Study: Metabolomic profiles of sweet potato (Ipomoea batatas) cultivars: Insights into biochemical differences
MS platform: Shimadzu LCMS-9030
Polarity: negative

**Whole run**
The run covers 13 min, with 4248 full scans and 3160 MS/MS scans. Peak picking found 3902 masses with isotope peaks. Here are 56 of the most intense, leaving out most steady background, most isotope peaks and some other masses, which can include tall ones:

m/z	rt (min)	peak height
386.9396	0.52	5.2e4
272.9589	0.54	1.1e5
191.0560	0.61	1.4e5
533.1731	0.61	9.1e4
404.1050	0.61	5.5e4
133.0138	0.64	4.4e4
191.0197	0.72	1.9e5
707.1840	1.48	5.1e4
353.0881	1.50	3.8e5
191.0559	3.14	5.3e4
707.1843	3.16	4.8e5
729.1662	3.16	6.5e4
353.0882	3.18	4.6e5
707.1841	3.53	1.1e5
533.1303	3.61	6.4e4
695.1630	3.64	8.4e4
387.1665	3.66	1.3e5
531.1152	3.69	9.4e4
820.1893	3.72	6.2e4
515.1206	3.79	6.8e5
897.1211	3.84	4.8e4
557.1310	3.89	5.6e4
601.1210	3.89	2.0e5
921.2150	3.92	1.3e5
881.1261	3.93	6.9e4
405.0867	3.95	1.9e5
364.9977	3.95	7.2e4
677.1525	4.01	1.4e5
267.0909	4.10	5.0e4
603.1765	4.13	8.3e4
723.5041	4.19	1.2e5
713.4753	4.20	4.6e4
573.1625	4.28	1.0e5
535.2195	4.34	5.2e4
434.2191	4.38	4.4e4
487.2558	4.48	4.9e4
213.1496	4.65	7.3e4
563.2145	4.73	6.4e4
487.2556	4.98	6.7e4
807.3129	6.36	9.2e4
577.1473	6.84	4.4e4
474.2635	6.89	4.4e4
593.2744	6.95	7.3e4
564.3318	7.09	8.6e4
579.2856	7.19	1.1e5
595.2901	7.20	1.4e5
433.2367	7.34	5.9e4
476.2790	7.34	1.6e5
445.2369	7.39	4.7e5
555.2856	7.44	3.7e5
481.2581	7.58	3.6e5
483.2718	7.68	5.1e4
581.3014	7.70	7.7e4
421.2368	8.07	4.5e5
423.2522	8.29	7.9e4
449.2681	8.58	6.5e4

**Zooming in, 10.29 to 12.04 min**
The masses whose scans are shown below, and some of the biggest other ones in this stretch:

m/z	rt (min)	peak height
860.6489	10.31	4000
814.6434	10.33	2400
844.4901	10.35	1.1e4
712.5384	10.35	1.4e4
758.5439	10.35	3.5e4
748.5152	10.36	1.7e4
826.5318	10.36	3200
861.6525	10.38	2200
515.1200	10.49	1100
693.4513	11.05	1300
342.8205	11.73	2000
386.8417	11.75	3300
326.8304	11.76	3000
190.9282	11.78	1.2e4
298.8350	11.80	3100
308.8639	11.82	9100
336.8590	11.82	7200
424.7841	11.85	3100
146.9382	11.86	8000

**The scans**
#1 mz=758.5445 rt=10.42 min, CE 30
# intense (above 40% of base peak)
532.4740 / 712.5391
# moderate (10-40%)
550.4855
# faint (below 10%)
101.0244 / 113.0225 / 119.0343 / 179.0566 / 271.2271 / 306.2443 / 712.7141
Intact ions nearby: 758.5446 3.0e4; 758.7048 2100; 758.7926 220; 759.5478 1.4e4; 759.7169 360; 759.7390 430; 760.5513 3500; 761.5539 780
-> Composition C41H76NO11-; not identified further. Class: Sphingolipids.
Peaks:
119.0343 = C4H7O4-
179.0566 = C6H11O6-
271.2271 = C16H31O3-
532.4740 = C34H62NO3-
550.4855 = C34H64NO4-
712.5391 = C40H74NO9- (loss of CH2O2)

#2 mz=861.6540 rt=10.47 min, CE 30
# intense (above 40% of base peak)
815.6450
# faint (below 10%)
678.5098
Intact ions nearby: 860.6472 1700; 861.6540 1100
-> Best ion formula, uncertain: C47H90NO12-. What was isolated is the M+1 isotope of that ion.

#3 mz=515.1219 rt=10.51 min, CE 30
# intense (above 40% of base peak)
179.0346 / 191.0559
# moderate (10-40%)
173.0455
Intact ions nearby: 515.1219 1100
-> [M-H]- of C25H24O12: Isochlorogenic acid A, O=C(C=Cc1ccc(O)c(O)c1)OC1CC(O)(C(=O)O)CC(OC(=O)C=Cc2ccc(O)c(O)c2)C1O, or an isomer much like it. Class: Organooxygen compounds.
Peaks:
173.0455 = C7H9O5-
179.0346 = C9H7O4-
191.0559 = C7H11O6-

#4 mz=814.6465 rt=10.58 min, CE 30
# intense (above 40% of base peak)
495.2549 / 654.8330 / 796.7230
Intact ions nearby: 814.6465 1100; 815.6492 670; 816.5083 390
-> Best ion formula, uncertain: C46H88NO10-. A better scan would help confirm this. Some main peaks are unassigned, so the spectrum may be mixed.

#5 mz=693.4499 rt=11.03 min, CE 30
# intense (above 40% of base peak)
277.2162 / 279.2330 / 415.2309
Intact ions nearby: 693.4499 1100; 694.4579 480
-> Likely formula C39H67O8P ([M-H]-, ion C39H66O8P-). Class: Glycerophospholipids.
Peaks:
277.2162 = C18H29O2-
279.2330 = C18H31O2-

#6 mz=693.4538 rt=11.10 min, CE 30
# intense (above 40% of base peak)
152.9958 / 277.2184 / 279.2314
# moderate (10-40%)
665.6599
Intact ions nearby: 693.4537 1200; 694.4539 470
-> Likely formula C39H67O8P ([M-H]-, ion C39H66O8P-). Class: Glycerophospholipids.
Peaks:
152.9958 = C3H6O5P-
279.2314 = C18H31O2-

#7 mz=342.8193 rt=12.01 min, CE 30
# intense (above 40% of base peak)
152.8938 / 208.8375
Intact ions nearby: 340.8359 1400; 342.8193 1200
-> Reads as inorganic or metal-containing ion.

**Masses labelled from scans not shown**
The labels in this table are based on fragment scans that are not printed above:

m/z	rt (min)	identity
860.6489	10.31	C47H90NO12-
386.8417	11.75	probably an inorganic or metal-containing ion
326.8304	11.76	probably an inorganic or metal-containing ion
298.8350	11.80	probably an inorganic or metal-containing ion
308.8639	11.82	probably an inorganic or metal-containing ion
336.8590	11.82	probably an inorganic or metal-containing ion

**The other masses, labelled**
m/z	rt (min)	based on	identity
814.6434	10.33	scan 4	tentatively C46H88NO10- (the spectrum may be mixed)
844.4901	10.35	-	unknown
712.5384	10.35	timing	probably [M-H]- of the molecule that gives 758.5439 (C40H75NO9)
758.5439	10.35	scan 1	C41H76NO11-, which with 712.5384, 748.5152 and 826.5318 fits [M+HCOO]- of C40H75NO9
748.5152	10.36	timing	probably [M+Cl]- of the molecule that gives 758.5439 (C40H75NO9)
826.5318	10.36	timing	probably [M+HCOO+HCOONa]- of the molecule that gives 758.5439 (C40H75NO9)
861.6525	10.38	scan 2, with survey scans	probably an isotope peak of 860.6489
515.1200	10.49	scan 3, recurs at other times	Isochlorogenic acid A or an isomer, C25H24O12 [M-H]- (perhaps background, or a peak's tail)
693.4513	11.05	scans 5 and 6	probably C39H67O8P [M-H]-
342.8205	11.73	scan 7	probably an inorganic or metal-containing ion
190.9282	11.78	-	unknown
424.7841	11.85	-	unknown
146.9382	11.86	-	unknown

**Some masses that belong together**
- At 10.35 min, 4 masses probably come from one molecule, C40H75NO9: 758.5439 [M+HCOO]-, 712.5384 [M-H]-, 748.5152 [M+Cl]- and 826.5318 [M+HCOO+HCOONa]-.